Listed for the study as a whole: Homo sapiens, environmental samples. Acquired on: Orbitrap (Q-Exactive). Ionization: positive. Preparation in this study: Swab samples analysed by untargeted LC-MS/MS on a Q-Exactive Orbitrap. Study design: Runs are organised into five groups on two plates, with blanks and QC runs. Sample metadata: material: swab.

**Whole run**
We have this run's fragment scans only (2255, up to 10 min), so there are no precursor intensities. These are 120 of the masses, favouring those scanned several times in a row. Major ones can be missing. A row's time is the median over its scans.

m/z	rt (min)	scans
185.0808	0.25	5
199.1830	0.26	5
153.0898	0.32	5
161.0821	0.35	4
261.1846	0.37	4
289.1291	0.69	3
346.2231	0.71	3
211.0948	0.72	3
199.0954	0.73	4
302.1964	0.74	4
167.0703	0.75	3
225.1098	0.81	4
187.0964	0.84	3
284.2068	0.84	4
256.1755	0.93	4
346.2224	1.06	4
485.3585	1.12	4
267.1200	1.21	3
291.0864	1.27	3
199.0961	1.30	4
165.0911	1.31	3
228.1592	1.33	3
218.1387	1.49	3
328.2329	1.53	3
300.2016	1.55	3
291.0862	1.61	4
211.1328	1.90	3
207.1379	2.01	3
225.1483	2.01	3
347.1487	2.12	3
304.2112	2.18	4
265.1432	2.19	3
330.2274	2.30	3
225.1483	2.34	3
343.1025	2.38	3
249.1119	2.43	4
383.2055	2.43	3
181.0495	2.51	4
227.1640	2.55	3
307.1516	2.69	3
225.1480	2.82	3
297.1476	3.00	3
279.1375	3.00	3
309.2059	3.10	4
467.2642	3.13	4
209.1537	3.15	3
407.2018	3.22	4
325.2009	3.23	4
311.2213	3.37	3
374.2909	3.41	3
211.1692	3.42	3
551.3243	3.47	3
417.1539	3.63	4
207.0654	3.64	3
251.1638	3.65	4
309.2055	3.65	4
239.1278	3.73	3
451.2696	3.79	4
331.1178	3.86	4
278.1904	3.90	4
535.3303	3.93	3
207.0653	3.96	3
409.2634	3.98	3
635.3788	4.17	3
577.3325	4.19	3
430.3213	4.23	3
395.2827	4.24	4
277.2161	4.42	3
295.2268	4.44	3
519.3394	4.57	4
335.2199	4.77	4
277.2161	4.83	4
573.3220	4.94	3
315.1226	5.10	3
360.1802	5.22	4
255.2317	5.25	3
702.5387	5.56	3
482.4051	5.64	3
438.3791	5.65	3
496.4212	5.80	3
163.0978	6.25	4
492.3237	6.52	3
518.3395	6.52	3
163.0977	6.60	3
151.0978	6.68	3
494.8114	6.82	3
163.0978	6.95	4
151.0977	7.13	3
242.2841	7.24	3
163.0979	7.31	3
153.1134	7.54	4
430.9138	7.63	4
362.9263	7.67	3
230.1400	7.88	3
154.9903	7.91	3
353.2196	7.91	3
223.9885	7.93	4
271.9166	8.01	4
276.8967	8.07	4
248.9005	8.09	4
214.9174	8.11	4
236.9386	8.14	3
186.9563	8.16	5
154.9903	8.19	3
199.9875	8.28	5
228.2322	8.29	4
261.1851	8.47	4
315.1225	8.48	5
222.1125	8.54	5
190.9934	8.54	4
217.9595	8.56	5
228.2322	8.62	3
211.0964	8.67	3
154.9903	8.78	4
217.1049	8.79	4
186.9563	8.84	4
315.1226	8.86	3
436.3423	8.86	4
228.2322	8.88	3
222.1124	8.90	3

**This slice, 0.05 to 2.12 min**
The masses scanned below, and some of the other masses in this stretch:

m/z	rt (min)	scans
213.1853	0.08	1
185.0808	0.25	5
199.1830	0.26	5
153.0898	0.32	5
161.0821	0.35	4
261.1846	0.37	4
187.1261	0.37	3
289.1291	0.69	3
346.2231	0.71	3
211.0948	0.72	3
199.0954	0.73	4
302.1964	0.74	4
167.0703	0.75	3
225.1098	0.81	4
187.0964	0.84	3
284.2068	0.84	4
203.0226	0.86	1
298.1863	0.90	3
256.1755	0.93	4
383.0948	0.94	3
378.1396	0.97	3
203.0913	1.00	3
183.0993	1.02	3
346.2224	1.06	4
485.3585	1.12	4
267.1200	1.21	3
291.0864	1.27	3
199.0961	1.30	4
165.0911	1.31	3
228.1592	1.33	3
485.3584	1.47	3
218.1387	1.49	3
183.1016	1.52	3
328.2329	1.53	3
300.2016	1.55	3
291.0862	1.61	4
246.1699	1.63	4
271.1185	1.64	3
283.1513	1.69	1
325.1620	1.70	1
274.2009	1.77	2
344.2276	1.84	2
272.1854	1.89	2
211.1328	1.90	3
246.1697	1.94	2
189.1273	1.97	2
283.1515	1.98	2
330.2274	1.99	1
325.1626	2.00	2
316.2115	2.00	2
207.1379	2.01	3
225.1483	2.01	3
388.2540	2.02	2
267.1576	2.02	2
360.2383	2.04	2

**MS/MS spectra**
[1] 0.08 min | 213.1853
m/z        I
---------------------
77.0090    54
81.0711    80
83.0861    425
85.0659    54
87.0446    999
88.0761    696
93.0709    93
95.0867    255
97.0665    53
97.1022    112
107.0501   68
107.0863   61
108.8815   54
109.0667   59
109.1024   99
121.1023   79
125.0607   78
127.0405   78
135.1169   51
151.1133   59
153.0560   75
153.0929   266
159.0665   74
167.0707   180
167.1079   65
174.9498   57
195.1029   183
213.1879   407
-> Ion C13H25O2+, likely [M+H]+ of C13H24O2; structure open.

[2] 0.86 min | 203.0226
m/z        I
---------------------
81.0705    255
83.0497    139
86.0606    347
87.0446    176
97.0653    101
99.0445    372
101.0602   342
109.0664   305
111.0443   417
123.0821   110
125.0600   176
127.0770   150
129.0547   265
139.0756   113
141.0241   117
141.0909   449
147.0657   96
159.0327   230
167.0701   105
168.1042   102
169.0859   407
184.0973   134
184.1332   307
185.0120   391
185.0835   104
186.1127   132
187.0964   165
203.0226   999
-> Neutral losses: H2O to 185.0120, CO2 to 159.0327. By mass alone: 111.0443 C6H7O2+, 99.0445 C5H7O2+, 87.0446 C4H7O2+, 86.0606 C4H8NO+, 83.0497 C5H7O+.

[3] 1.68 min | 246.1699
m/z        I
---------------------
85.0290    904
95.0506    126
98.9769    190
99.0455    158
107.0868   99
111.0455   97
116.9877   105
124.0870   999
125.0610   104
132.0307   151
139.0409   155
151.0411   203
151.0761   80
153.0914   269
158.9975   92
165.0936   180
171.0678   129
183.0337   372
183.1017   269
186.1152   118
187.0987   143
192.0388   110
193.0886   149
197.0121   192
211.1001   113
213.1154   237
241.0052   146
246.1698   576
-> Ion formula probably C12H24NO4+.

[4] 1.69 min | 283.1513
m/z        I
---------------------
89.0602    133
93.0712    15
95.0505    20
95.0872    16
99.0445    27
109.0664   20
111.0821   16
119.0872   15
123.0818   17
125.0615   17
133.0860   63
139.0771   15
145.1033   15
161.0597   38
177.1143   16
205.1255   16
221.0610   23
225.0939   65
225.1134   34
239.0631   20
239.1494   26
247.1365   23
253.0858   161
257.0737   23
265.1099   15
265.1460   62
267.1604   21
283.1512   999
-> Ion formula probably C13H24NaO5+.

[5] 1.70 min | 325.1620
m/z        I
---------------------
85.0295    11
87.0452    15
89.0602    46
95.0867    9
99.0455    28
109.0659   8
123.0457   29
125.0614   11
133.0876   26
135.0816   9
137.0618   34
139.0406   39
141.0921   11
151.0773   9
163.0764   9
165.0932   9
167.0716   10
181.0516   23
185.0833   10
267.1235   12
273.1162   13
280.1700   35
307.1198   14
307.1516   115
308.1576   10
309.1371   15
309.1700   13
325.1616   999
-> Ion C15H26NaO6+, likely [M+Na]+ of C15H26O6; structure open.

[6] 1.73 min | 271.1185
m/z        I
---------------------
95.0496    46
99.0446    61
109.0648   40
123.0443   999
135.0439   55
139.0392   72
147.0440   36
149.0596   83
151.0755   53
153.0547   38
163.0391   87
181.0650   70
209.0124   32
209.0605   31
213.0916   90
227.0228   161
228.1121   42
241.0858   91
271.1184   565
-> By mass alone: 139.0392 C7H7O3+, 123.0443 C7H7O2+, 99.0446 C5H7O2+. Formula candidates: C14H15N4O2+, score 0.26.

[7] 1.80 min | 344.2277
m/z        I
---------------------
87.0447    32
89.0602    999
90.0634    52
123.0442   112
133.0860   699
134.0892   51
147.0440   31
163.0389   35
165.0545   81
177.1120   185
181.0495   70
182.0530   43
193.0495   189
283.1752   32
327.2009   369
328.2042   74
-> Likely heptaethylene glycol, OCCOCCOCCOCCOCCOCCOCCO (C14H30O8, [M+NH4]+).
Peak assignments: 327.2009 C14H31O8+ (NH3 lost); 177.1120 C8H17O4+; 165.0545 C9H9O3+; 133.0860 C6H13O3+; 123.0442 C7H7O2+; 89.0602 C4H9O2+
Candidates for C14H30O8 [M+NH4]+, with the chance of each: heptaethylene glycol, OCCOCCOCCOCCOCCOCCOCCO (80%); something else (20%)

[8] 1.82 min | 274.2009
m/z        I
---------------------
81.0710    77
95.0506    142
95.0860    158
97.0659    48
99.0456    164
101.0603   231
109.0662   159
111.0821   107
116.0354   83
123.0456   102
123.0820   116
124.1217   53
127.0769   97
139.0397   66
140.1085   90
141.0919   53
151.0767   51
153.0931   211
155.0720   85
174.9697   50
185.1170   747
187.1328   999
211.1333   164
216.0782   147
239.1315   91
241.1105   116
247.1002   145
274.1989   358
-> Ion formula probably C14H28NO4+.
Peak assignments: 274.1989 C14H28NO4+ precursor; 211.1333 C12H19O3+; 187.1328 C10H19O3+ (C4H9NO lost); 185.1170 C10H17O3+ (C4H11NO lost); 141.0919 C8H13O2+; 139.0397 C7H7O3+; 101.0603 C5H9O2+; 97.0659 C6H9O+; 95.0860 C7H11+; 81.0710 C6H9+

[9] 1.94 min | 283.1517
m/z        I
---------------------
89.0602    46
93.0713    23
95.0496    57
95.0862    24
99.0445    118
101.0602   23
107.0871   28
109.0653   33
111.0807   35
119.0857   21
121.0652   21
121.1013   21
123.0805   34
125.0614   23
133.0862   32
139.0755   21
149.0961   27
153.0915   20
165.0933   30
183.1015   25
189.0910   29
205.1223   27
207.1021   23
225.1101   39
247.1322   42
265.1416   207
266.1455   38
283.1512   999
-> Ion C13H24NaO5+, likely [M+Na]+ of C13H24O5; structure open. A better scan would help confirm this.
Peak assignments: 283.1512 C13H24NaO5+ precursor; 265.1416 C13H22NaO4+ (H2O lost); 225.1101 C10H18NaO4+ (C3H6O lost); 205.1223 C13H17O2+; 183.1015 C10H15O3+; 153.0915 C9H13O2+; 149.0961 C10H13O+; 139.0755 C8H11O2+; 133.0862 C6H13O3+; 121.0652 C8H9O+; 119.0857 C9H11+; 111.0807 C7H11O+; 109.0653 C7H9O+; 101.0602 C5H9O2+; 99.0445 C5H7O2+; 95.0862 C7H11+; 95.0496 C6H7O+; 89.0602 C4H9O2+

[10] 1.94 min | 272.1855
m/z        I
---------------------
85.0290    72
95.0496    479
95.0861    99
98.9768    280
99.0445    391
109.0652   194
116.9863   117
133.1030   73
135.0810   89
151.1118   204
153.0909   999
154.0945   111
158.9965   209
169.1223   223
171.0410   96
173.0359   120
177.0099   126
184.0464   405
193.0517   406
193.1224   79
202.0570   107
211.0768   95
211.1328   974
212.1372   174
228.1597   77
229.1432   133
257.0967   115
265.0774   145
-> Ion C14H26NO4+, likely [M+NH4]+ of C14H22O4; structure open.
Peak assignments: 229.1432 C12H21O4+ (C2H5N lost); 228.1597 C12H22NO3+ (C2H4O lost); 211.1328 C12H19O3+ (C2H7NO lost); 193.1224 C12H17O2+; 169.1223 C10H17O2+; 153.0909 C9H13O2+; 151.1118 C10H15O+; 109.0652 C7H9O+; 99.0445 C5H7O2+; 95.0861 C7H11+; 95.0496 C6H7O+; 85.0290 C4H5O2+
Candidates for C14H22O4 [M+NH4]+, with the chance of each: tetradecane-2,4,11,13-tetrone, CC(=O)CC(=O)CCCCCCC(=O)CC(C)=O (13%); something else (87%)

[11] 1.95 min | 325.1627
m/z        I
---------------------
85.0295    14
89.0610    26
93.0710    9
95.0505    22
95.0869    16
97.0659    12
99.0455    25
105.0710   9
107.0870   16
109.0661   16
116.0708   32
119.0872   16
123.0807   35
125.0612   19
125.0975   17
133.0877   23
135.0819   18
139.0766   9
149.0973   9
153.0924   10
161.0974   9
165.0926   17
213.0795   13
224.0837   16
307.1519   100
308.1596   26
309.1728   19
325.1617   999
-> Composition C15H26NaO6+; not identified further. A better scan would help confirm this.

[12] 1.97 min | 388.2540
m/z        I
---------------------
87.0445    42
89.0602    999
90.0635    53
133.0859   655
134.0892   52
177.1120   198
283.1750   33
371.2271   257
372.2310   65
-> Likely Octaethylene glycol, OCCOCCOCCOCCOCCOCCOCCOCCO (C16H34O9, [M+NH4]+).
Peak assignments: 371.2271 C16H35O9+ (NH3 lost); 177.1120 C8H17O4+; 133.0859 C6H13O3+; 89.0602 C4H9O2+; 87.0445 C4H7O2+
Candidates for C16H34O9 [M+NH4]+, with the chance of each: Octaethylene glycol, OCCOCCOCCOCCOCCOCCOCCOCCO (90%); something else (10%)

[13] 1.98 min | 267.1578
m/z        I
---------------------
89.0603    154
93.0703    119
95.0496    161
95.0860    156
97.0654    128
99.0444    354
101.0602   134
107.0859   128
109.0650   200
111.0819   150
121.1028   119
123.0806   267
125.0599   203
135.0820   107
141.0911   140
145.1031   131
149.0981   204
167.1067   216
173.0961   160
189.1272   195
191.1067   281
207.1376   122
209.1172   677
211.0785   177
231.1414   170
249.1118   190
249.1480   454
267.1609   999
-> Ion C15H23O4+, likely [M+H]+ of C15H22O4; structure open.
Peak assignments: 267.1609 C15H23O4+ precursor; 249.1480 C15H21O3+ (H2O lost); 209.1172 C12H17O3+ (C3H6O lost); 207.1376 C13H19O2+ (C2H4O2 lost); 191.1067 C12H15O2+ (C3H8O2 lost); 189.1272 C13H17O+ (C2H6O3 lost); 173.0961 C12H13O+; 167.1067 C10H15O2+; 141.0911 C8H13O2+; 125.0599 C7H9O2+; 109.0650 C7H9O+; 107.0859 C8H11+; 101.0602 C5H9O2+; 99.0444 C5H7O2+; 97.0654 C6H9O+; 95.0860 C7H11+; 95.0496 C6H7O+; 93.0703 C7H9+

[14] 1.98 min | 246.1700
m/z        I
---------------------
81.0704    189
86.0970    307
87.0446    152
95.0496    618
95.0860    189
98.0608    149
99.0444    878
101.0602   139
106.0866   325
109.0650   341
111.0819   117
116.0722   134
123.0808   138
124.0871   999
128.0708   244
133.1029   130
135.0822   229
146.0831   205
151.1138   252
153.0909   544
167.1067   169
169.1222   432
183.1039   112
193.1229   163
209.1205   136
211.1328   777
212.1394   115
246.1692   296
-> Composition C12H24NO4+; not identified further.
Peak assignments: 246.1692 C12H24NO4+ precursor; 211.1328 C12H19O3+ (H2O + NH3 lost); 193.1229 C12H17O2+ (2 H2O + NH3 lost); 169.1222 C10H17O2+ (C2H7NO2 lost); 167.1067 C10H15O2+; 153.0909 C9H13O2+; 109.0650 C7H9O+; 101.0602 C5H9O2+; 99.0444 C5H7O2+; 95.0860 C7H11+; 95.0496 C6H7O+; 87.0446 C4H7O2+; 81.0704 C6H9+

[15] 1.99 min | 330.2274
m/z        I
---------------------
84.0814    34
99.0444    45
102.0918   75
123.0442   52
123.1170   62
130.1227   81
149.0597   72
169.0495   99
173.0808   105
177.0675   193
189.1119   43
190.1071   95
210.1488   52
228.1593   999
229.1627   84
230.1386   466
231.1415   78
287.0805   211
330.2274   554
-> Ion C17H32NO5+, likely [M+H]+ of C17H31NO5; structure open. A better scan would help confirm this.
Peak assignments: 330.2274 C17H32NO5+ precursor; 230.1386 C11H20NO4+; 228.1593 C12H22NO3+; 210.1488 C12H20NO2+; 190.1071 C8H16NO4+; 189.1119 C9H17O4+; 173.0808 C8H13O4+; 169.0495 C8H9O4+; 149.0597 C9H9O2+; 130.1227 C7H16NO+; 123.1170 C9H15+; 123.0442 C7H7O2+; 102.0918 C5H12NO+; 99.0444 C5H7O2+
Candidates for C17H31NO5 [M+H]+, with the chance of each: CCOC(=O)CCC(=O)OCCN1C(C)(C)CC(O)CC1(C)C (in silico) (11%); CCOC(=O)CCC(=O)OC(C)N1C(C)(C)CC(O)CC1(C)C (6%); something else (83%)

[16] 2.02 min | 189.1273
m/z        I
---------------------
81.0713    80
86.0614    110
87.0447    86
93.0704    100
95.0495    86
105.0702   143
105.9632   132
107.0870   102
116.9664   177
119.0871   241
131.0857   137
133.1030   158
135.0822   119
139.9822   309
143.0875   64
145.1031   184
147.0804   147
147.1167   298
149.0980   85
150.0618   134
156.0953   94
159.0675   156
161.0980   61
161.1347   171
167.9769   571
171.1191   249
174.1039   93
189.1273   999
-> Composition C13H17O+; not identified further. A better scan would help confirm this.

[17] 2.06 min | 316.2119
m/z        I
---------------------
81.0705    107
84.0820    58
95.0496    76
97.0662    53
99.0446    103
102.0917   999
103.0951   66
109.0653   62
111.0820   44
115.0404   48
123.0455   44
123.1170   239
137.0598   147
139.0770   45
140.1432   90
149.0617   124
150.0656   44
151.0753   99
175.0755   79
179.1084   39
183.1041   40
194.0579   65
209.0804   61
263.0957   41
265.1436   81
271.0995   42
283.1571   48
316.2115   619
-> Ion formula probably C16H30NO5+.
Peak assignments: 316.2115 C16H30NO5+ precursor; 151.0753 C9H11O2+; 140.1432 C9H18N+; 137.0598 C8H9O2+; 123.1170 C9H15+; 109.0653 C7H9O+; 102.0917 C5H12NO+; 99.0446 C5H7O2+; 95.0496 C6H7O+; 81.0705 C6H9+

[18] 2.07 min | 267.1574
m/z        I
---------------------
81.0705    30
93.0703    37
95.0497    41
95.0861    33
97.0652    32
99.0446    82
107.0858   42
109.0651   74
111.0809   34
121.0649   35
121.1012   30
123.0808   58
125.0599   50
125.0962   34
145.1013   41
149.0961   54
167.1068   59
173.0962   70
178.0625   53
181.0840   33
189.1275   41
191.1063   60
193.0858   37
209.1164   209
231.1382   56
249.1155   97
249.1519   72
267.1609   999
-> By mass alone: 145.1013 C11H13+, 125.0599 C7H9O2+, 121.0649 C8H9O+, 111.0809 C7H11O+, 109.0651 C7H9O+, 107.0858 C8H11+, 99.0446 C5H7O2+, 97.0652 C6H9O+, 95.0861 C7H11+, 81.0705 C6H9+.

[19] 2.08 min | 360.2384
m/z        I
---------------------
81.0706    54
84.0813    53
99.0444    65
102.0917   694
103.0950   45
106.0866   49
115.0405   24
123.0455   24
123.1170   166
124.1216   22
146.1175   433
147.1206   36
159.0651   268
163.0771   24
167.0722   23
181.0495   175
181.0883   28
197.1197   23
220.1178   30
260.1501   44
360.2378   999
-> Ion C18H34NO6+, likely [M+H]+ of C18H33NO6; structure open. A better scan would help confirm this.
Peak assignments: 360.2378 C18H34NO6+ precursor; 260.1501 C12H22NO5+; 220.1178 C9H18NO5+; 181.0495 C9H9O4+; 159.0651 C7H11O4+; 146.1175 C7H16NO2+; 123.1170 C9H15+; 106.0866 C4H12NO2+; 102.0917 C5H12NO+; 99.0444 C5H7O2+; 84.0813 C5H10N+; 81.0706 C6H9+

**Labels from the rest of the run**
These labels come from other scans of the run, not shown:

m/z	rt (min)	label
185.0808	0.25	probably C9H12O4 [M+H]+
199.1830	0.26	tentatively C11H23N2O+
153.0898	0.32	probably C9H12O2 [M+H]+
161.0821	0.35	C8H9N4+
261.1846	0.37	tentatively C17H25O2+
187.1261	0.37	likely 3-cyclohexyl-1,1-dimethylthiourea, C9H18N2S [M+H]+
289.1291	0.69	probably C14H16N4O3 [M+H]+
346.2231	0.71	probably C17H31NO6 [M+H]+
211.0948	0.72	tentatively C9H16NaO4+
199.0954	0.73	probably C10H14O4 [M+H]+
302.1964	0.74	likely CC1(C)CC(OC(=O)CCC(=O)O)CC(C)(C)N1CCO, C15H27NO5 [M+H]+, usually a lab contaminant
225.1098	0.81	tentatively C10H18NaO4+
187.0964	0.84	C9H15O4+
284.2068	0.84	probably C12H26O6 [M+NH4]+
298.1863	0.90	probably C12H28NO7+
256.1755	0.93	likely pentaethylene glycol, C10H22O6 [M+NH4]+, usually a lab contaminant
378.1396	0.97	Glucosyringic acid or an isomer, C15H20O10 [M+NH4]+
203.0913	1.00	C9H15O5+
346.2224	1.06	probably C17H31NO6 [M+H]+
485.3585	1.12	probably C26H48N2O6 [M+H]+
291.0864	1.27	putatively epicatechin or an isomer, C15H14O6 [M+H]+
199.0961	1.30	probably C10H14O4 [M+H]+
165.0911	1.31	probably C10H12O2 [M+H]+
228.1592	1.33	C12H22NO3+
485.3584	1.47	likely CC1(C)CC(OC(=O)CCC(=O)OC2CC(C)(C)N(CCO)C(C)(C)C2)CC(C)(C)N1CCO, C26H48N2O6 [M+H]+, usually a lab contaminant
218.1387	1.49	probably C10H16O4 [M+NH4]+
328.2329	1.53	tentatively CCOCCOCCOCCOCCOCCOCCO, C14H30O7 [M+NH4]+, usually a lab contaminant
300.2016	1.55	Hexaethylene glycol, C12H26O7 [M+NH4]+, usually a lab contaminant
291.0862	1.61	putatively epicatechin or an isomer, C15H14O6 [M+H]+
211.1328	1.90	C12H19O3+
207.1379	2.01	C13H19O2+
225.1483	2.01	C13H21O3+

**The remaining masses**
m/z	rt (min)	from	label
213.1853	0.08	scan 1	probably C13H24O2 [M+H]+
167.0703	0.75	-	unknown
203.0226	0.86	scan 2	unknown
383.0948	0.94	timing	probably [M+Na]+ of the molecule that gives 378.1396 (Glucosyringic acid or an isomer)
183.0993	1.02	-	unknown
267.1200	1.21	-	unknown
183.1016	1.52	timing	probably [M+H-H2O]+ of the molecule that gives 218.1387 (C10H16O4)
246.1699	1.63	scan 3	tentatively C12H24NO4+
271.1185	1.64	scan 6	unknown
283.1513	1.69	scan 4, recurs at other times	tentatively C13H24NaO5+ (perhaps background, or a peak's tail)
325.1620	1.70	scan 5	probably C15H26O6 [M+Na]+
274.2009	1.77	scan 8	tentatively C14H28NO4+
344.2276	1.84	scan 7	likely heptaethylene glycol, C14H30O8 [M+NH4]+, usually a lab contaminant
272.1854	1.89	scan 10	probably C14H22O4 [M+NH4]+
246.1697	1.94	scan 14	C12H24NO4+
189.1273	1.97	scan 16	probably C13H17O+
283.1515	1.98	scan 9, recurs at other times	probably C13H24O5 [M+Na]+ (perhaps background, or a peak's tail)
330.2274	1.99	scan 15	probably C17H31NO5 [M+H]+
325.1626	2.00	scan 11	probably C15H26NaO6+
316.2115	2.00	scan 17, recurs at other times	tentatively C16H30NO5+ (perhaps background, or a peak's tail)
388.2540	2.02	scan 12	likely Octaethylene glycol, C16H34O9 [M+NH4]+, usually a lab contaminant
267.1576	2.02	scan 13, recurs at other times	probably C15H22O4 [M+H]+ (perhaps background, or a peak's tail)
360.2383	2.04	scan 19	probably C18H33NO6 [M+H]+

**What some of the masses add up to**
- At 0.97 min, 2 masses probably come from one molecule, Glucosyringic acid or an isomer (C15H20O10): 378.1396 [M+NH4]+ and 383.0948 [M+Na]+.
- At 1.49 min, 2 masses probably come from one molecule, C10H16O4: 218.1387 [M+NH4]+ and 183.1016 [M+H-H2O]+.